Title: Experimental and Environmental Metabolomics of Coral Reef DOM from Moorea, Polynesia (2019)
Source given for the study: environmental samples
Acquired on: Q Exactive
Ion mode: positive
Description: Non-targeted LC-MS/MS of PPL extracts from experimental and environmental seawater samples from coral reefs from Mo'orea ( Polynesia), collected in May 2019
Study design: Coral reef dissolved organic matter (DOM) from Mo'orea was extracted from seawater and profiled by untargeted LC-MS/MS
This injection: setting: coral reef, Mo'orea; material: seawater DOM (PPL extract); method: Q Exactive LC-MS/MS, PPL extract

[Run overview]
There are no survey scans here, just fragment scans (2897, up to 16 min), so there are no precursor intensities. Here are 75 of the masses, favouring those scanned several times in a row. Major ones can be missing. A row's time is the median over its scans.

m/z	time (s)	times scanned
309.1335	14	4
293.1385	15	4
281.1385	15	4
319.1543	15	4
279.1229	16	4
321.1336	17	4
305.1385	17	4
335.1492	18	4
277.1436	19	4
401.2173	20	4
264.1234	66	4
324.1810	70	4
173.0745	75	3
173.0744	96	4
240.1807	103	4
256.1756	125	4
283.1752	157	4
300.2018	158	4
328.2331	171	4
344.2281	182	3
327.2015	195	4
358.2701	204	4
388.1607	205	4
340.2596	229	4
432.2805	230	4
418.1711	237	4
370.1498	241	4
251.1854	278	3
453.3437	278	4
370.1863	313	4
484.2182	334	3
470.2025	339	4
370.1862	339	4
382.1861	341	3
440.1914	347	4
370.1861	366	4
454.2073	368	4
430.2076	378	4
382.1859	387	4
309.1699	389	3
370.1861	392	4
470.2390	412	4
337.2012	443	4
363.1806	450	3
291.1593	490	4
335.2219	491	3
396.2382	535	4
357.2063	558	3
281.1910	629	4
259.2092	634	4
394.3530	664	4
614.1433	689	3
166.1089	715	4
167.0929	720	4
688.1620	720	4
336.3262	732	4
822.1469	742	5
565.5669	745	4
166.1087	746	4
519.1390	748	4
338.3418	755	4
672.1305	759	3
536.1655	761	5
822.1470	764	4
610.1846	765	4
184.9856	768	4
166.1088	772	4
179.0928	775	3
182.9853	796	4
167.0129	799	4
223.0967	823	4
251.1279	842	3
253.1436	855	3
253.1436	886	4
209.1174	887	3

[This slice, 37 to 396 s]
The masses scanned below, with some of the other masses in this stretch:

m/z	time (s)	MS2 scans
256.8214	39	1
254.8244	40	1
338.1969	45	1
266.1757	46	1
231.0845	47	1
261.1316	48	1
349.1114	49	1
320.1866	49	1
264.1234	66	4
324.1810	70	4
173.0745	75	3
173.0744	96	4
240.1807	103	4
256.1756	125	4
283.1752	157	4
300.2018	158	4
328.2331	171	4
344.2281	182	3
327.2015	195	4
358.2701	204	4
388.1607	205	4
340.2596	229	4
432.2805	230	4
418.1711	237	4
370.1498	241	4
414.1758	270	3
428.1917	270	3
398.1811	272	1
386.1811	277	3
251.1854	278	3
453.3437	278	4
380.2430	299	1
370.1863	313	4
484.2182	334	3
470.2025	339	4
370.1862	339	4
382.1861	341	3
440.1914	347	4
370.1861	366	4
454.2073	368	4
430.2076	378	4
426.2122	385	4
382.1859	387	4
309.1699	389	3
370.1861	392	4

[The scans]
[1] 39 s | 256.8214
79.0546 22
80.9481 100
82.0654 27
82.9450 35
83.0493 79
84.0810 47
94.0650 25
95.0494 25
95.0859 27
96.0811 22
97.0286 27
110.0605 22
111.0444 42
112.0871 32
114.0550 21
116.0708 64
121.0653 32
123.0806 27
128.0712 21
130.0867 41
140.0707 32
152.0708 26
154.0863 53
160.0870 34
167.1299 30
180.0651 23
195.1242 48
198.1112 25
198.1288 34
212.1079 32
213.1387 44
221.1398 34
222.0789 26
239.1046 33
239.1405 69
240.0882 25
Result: Reads as inorganic or metal-containing ion. This scan alone may not settle the call. (p = 0.76)

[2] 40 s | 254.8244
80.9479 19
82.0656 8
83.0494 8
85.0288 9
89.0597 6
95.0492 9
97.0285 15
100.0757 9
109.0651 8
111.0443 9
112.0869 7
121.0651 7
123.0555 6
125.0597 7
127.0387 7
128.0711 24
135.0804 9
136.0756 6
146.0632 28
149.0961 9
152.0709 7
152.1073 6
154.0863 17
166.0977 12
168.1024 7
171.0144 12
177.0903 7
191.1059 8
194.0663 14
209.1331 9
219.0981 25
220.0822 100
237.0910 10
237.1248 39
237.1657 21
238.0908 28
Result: Probably not a sample metabolite as such: salt cluster ion, Cl4Na5+. This scan alone may not settle the call. (p = 0.93)

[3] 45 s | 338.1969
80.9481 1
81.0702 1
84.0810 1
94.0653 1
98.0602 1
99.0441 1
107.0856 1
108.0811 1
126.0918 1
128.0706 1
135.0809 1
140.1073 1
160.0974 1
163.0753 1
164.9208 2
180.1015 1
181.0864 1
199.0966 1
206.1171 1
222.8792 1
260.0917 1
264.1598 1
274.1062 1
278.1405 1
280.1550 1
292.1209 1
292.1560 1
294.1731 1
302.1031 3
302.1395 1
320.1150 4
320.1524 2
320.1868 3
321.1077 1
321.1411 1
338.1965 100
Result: Tentative composition C18H28NO5+. This scan alone may not settle the call.

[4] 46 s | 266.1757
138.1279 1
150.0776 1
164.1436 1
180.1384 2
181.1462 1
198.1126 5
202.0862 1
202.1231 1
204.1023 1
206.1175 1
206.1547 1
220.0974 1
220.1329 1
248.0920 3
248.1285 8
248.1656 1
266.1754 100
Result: Tentative composition C15H24NO3+. This scan alone may not settle the call.

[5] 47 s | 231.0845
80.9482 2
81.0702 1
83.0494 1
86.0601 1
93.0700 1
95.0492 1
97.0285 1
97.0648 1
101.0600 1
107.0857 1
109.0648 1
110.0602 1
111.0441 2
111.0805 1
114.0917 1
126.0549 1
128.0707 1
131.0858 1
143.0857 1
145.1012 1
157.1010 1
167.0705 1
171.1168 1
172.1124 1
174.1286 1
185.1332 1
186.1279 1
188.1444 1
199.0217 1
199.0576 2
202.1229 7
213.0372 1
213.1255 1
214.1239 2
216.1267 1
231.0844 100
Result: Tentative composition C8H16NaO6+. This scan alone may not settle the call.

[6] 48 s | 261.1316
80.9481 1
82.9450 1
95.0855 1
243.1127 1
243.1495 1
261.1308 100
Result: Composition C10H22NaO6+; not identified further. This ion alone may not settle the call.

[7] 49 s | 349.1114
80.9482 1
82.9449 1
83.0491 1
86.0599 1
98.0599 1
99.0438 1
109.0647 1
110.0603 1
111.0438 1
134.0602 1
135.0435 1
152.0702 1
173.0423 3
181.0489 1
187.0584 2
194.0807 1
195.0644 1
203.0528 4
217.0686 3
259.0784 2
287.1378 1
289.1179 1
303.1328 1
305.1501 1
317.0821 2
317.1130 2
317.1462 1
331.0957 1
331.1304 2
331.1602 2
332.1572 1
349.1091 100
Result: Tentative composition C12H22NaO10+. This scan alone may not settle the call.

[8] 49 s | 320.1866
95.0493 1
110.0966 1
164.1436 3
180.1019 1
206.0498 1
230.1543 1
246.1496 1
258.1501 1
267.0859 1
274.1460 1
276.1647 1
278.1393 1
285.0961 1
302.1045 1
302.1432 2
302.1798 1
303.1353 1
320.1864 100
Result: Tentative composition C18H26NO4+. This scan alone may not settle the call. (p = 0.83).
Peak assignments:
- m/z 320.1864 C18H26NO4+ (precursor)
- m/z 278.1393 C15H20NO4+
- m/z 258.1501 C16H20NO2+
- m/z 246.1496 C15H20NO2+
- m/z 230.1543 C15H20NO+
- m/z 180.1019 C10H14NO2+
- m/z 164.1436 C11H18N+
- m/z 110.0966 C7H12N+
- m/z 95.0493 C6H7O+

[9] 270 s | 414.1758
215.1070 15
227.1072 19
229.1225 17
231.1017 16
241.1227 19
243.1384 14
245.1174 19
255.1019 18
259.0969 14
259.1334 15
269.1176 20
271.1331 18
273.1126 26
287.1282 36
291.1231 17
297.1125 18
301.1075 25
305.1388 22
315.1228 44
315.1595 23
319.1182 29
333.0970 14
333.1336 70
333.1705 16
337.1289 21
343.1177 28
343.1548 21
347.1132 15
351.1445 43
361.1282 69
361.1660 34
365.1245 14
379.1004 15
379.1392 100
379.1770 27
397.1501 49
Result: C19H28NO9+; most likely C19H24O9 as [M+NH4]+. No structure assigned. (p = 0.99).
Peak assignments:
- m/z 397.1501 C19H25O9+
- m/z 379.1392 C19H23O8+
- m/z 365.1245 C18H21O8+
- m/z 361.1282 C19H21O7+
- m/z 351.1445 C18H23O7+
- m/z 347.1132 C18H19O7+
- m/z 343.1177 C19H19O6+
- m/z 337.1289 C17H21O7+
- m/z 333.1336 C18H21O6+
- m/z 333.0970 C17H17O7+
- m/z 319.1182 C17H19O6+
- m/z 315.1228 C18H19O5+
- m/z 305.1388 C17H21O5+
- m/z 301.1075 C17H17O5+
- m/z 297.1125 C18H17O4+
- m/z 291.1231 C16H19O5+
- m/z 287.1282 C17H19O4+
- m/z 273.1126 C16H17O4+
- m/z 271.1331 C17H19O3+
- m/z 269.1176 C17H17O3+
- m/z 259.1334 C16H19O3+
- m/z 255.1019 C16H15O3+
- m/z 245.1174 C15H17O3+
- m/z 243.1384 C16H19O2+
- m/z 241.1227 C16H17O2+
- m/z 231.1017 C14H15O3+
- m/z 229.1225 C15H17O2+
- m/z 227.1072 C15H15O2+
- m/z 215.1070 C14H15O2+

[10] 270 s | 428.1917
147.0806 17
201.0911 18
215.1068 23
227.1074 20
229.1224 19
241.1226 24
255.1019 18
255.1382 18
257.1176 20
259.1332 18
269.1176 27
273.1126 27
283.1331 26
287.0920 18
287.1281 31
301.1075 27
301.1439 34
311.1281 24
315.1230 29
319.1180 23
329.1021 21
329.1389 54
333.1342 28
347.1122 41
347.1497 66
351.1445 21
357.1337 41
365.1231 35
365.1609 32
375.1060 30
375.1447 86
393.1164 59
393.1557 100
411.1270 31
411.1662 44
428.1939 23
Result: C20H30NO9+; most likely C20H26O9 as [M+NH4]+. No structure assigned. (p = 0.97).
Peak assignments:
- m/z 428.1939 C20H30NO9+ (precursor)
- m/z 411.1662 C20H27O9+
- m/z 393.1557 C20H25O8+
- m/z 375.1447 C20H23O7+
- m/z 365.1609 C19H25O7+
- m/z 365.1231 C18H21O8+
- m/z 357.1337 C20H21O6+
- m/z 351.1445 C18H23O7+
- m/z 347.1497 C19H23O6+
- m/z 347.1122 C18H19O7+
- m/z 333.1342 C18H21O6+
- m/z 329.1389 C19H21O5+
- m/z 329.1021 C18H17O6+
- m/z 319.1180 C17H19O6+
- m/z 315.1230 C18H19O5+
- m/z 311.1281 C19H19O4+
- m/z 301.1439 C18H21O4+
- m/z 301.1075 C17H17O5+
- m/z 287.1281 C17H19O4+
- m/z 283.1331 C18H19O3+
- m/z 269.1176 C17H17O3+
- m/z 259.1332 C16H19O3+
- m/z 255.1382 C17H19O2+
- m/z 229.1224 C15H17O2+
- m/z 227.1074 C15H15O2+
- m/z 215.1068 C14H15O2+
- m/z 201.0911 C13H13O2+
- m/z 147.0806 C10H11O+

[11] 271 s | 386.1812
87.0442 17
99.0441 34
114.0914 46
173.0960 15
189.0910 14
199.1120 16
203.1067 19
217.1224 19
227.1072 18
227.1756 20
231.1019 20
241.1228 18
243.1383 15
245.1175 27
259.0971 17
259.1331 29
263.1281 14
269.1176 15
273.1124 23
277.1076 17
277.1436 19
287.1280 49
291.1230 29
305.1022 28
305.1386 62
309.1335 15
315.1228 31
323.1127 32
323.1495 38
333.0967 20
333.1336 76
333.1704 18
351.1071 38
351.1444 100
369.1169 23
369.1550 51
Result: Composition C18H28NO8+; not identified further. (p = 1.00).
Peak assignments:
- m/z 369.1550 C18H25O8+
- m/z 351.1444 C18H23O7+
- m/z 333.1336 C18H21O6+
- m/z 323.1495 C17H23O6+
- m/z 323.1127 C16H19O7+
- m/z 315.1228 C18H19O5+
- m/z 309.1335 C16H21O6+
- m/z 305.1386 C17H21O5+
- m/z 305.1022 C16H17O6+
- m/z 291.1230 C16H19O5+
- m/z 287.1280 C17H19O4+
- m/z 277.1436 C16H21O4+
- m/z 277.1076 C15H17O5+
- m/z 273.1124 C16H17O4+
- m/z 269.1176 C17H17O3+
- m/z 263.1281 C15H19O4+
- m/z 259.1331 C16H19O3+
- m/z 259.0971 C15H15O4+
- m/z 245.1175 C15H17O3+
- m/z 243.1383 C16H19O2+
- m/z 241.1228 C16H17O2+
- m/z 227.1072 C15H15O2+
- m/z 217.1224 C14H17O2+
- m/z 203.1067 C13H15O2+
- m/z 199.1120 C14H15O+
- m/z 189.0910 C12H13O2+
- m/z 173.0960 C12H13O+
- m/z 99.0441 C5H7O2+
- m/z 87.0442 C4H7O2+

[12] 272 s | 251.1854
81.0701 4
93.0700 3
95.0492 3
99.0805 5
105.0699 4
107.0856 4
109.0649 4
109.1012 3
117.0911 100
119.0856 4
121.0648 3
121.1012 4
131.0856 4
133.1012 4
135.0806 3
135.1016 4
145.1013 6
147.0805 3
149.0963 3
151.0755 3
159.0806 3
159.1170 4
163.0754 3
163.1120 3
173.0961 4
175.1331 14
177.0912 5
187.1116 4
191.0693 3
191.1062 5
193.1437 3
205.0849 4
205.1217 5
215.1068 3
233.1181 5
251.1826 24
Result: C12H27O5+; most likely C12H26O5 as [M+H]+. No structure assigned. (p = 0.99). Likely class: Organooxygen compounds.
Peak assignments:
- m/z 251.1826 C12H27O5+ (precursor)
- m/z 175.1331 C9H19O3+
- m/z 133.1012 C10H13+
- m/z 131.0856 C10H11+
- m/z 117.0911 C6H13O2+
- m/z 109.0649 C7H9O+
- m/z 99.0805 C6H11O+

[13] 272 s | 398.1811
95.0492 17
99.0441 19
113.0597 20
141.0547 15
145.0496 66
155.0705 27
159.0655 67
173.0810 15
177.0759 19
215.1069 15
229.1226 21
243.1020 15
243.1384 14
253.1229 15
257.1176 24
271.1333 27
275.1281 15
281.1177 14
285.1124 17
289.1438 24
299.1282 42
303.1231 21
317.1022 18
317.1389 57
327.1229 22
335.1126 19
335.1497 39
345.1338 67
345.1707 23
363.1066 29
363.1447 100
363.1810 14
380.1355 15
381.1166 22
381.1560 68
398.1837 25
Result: C19H28NO8+; most likely C19H24O8 as [M+NH4]+. No structure assigned. (p = 0.99).
Peak assignments:
- m/z 398.1837 C19H28NO8+ (precursor)
- m/z 381.1560 C19H25O8+
- m/z 363.1447 C19H23O7+
- m/z 345.1338 C19H21O6+
- m/z 335.1497 C18H23O6+
- m/z 335.1126 C17H19O7+
- m/z 327.1229 C19H19O5+
- m/z 317.1389 C18H21O5+
- m/z 317.1022 C17H17O6+
- m/z 303.1231 C17H19O5+
- m/z 299.1282 C18H19O4+
- m/z 289.1438 C17H21O4+
- m/z 285.1124 C17H17O4+
- m/z 281.1177 C18H17O3+
- m/z 275.1281 C16H19O4+
- m/z 271.1333 C17H19O3+
- m/z 257.1176 C16H17O3+
- m/z 253.1229 C17H17O2+
- m/z 243.1384 C16H19O2+
- m/z 229.1226 C15H17O2+
- m/z 215.1069 C14H15O2+
- m/z 177.0759 C7H13O5+
- m/z 173.0810 C8H13O4+
- m/z 159.0655 C7H11O4+
- m/z 155.0705 C8H11O3+
- m/z 145.0496 C6H9O4+
- m/z 141.0547 C7H9O3+
- m/z 113.0597 C6H9O2+
- m/z 99.0441 C5H7O2+
- m/z 95.0492 C6H7O+

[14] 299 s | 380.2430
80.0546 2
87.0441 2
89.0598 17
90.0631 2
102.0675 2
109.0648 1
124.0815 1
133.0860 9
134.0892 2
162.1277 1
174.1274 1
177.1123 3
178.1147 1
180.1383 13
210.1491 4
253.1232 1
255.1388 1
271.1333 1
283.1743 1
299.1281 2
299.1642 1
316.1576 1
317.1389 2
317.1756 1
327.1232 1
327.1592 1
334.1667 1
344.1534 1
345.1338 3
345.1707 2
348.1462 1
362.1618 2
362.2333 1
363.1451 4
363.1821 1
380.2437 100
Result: C21H34NO5+; most likely C21H33NO5 as [M+H]+. No structure assigned. (p = 0.75).
Peak assignments:
- m/z 380.2437 C21H34NO5+ (precursor)
- m/z 362.2333 C21H32NO4+
- m/z 317.1756 C19H25O4+
- m/z 299.1642 C19H23O3+
- m/z 210.1491 C12H20NO2+
- m/z 180.1383 C11H18NO+
- m/z 174.1274 C12H16N+
- m/z 162.1277 C11H16N+
- m/z 109.0648 C7H9O+
- m/z 87.0441 C4H7O2+

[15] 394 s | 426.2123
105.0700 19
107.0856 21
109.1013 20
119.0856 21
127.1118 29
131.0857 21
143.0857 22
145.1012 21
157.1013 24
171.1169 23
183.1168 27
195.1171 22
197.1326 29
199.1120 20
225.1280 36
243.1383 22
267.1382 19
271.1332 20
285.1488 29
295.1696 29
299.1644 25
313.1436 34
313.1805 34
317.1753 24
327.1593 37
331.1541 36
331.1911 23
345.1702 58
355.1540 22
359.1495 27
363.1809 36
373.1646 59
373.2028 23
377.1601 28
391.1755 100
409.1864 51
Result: C21H32NO8+; most likely C21H28O8 as [M+NH4]+. No structure assigned. (p = 0.99).
Peak assignments:
- m/z 409.1864 C21H29O8+
- m/z 391.1755 C21H27O7+
- m/z 377.1601 C20H25O7+
- m/z 373.1646 C21H25O6+
- m/z 363.1809 C20H27O6+
- m/z 359.1495 C20H23O6+
- m/z 355.1540 C21H23O5+
- m/z 345.1702 C20H25O5+
- m/z 331.1911 C20H27O4+
- m/z 331.1541 C19H23O5+
- m/z 327.1593 C20H23O4+
- m/z 317.1753 C19H25O4+
- m/z 313.1805 C20H25O3+
- m/z 313.1436 C19H21O4+
- m/z 299.1644 C19H23O3+
- m/z 295.1696 C20H23O2+
- m/z 285.1488 C18H21O3+
- m/z 267.1382 C18H19O2+
- m/z 243.1383 C16H19O2+
- m/z 225.1280 C16H17O+
- m/z 199.1120 C14H15O+
- m/z 197.1326 C15H17+
- m/z 195.1171 C15H15+
- m/z 183.1168 C14H15+
- m/z 171.1169 C13H15+
- m/z 157.1013 C12H13+
- m/z 143.0857 C11H11+
- m/z 131.0857 C10H11+
- m/z 127.1118 C8H15O+
- m/z 119.0856 C9H11+
- m/z 109.1013 C8H13+
- m/z 107.0856 C8H11+
- m/z 105.0700 C8H9+

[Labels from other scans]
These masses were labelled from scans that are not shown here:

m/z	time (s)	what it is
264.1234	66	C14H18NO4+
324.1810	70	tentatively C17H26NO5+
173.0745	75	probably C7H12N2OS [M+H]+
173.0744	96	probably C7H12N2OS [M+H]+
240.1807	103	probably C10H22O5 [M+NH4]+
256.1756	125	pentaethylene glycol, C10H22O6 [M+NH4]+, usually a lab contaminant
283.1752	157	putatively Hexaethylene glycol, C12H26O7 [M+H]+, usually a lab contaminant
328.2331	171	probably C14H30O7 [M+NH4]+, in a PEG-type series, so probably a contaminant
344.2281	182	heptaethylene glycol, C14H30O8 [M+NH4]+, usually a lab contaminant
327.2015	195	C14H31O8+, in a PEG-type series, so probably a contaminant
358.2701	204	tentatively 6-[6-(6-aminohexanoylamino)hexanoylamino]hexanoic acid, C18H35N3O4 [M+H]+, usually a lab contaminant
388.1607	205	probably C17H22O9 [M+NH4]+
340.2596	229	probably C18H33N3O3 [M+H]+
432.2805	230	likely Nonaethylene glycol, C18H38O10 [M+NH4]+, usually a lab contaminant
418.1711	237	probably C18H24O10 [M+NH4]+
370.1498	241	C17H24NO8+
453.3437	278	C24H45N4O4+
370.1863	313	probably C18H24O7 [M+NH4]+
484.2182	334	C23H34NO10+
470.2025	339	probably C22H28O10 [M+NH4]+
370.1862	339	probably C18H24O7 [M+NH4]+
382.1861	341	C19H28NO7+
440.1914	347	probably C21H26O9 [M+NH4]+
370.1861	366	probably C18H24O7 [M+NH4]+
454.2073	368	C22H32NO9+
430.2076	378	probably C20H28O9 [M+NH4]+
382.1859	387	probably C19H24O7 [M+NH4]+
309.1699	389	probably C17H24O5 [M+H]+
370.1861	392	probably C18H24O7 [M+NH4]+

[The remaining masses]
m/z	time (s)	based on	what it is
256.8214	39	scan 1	probably an inorganic or metal-containing ion
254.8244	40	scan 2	probably a salt cluster ion
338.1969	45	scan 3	tentatively C18H28NO5+
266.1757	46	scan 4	tentatively C15H24NO3+
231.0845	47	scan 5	tentatively C8H16NaO6+
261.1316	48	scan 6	probably C10H22NaO6+
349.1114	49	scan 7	tentatively C12H22NaO10+
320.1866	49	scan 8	tentatively C18H26NO4+
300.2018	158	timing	probably [M+NH4]+ of the molecule that gives 283.1752 (putatively Hexaethylene glycol), usually a lab contaminant
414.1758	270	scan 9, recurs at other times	probably C19H24O9 [M+NH4]+ (perhaps background, or a peak's tail)
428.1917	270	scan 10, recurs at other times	probably C20H26O9 [M+NH4]+ (perhaps background, or a peak's tail)
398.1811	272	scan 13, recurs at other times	probably C19H24O8 [M+NH4]+ (perhaps background, or a peak's tail)
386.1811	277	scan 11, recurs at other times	C18H28NO8+ (perhaps background, or a peak's tail)
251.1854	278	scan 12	probably C12H26O5 [M+H]+
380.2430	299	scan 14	probably C21H33NO5 [M+H]+
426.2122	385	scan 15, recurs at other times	probably C21H28O8 [M+NH4]+ (perhaps background, or a peak's tail)

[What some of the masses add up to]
- At 157 s, 2 masses probably come from one molecule, putatively Hexaethylene glycol (C12H26O7), usually a lab contaminant: 283.1752 [M+H]+ and 300.2018 [M+NH4]+.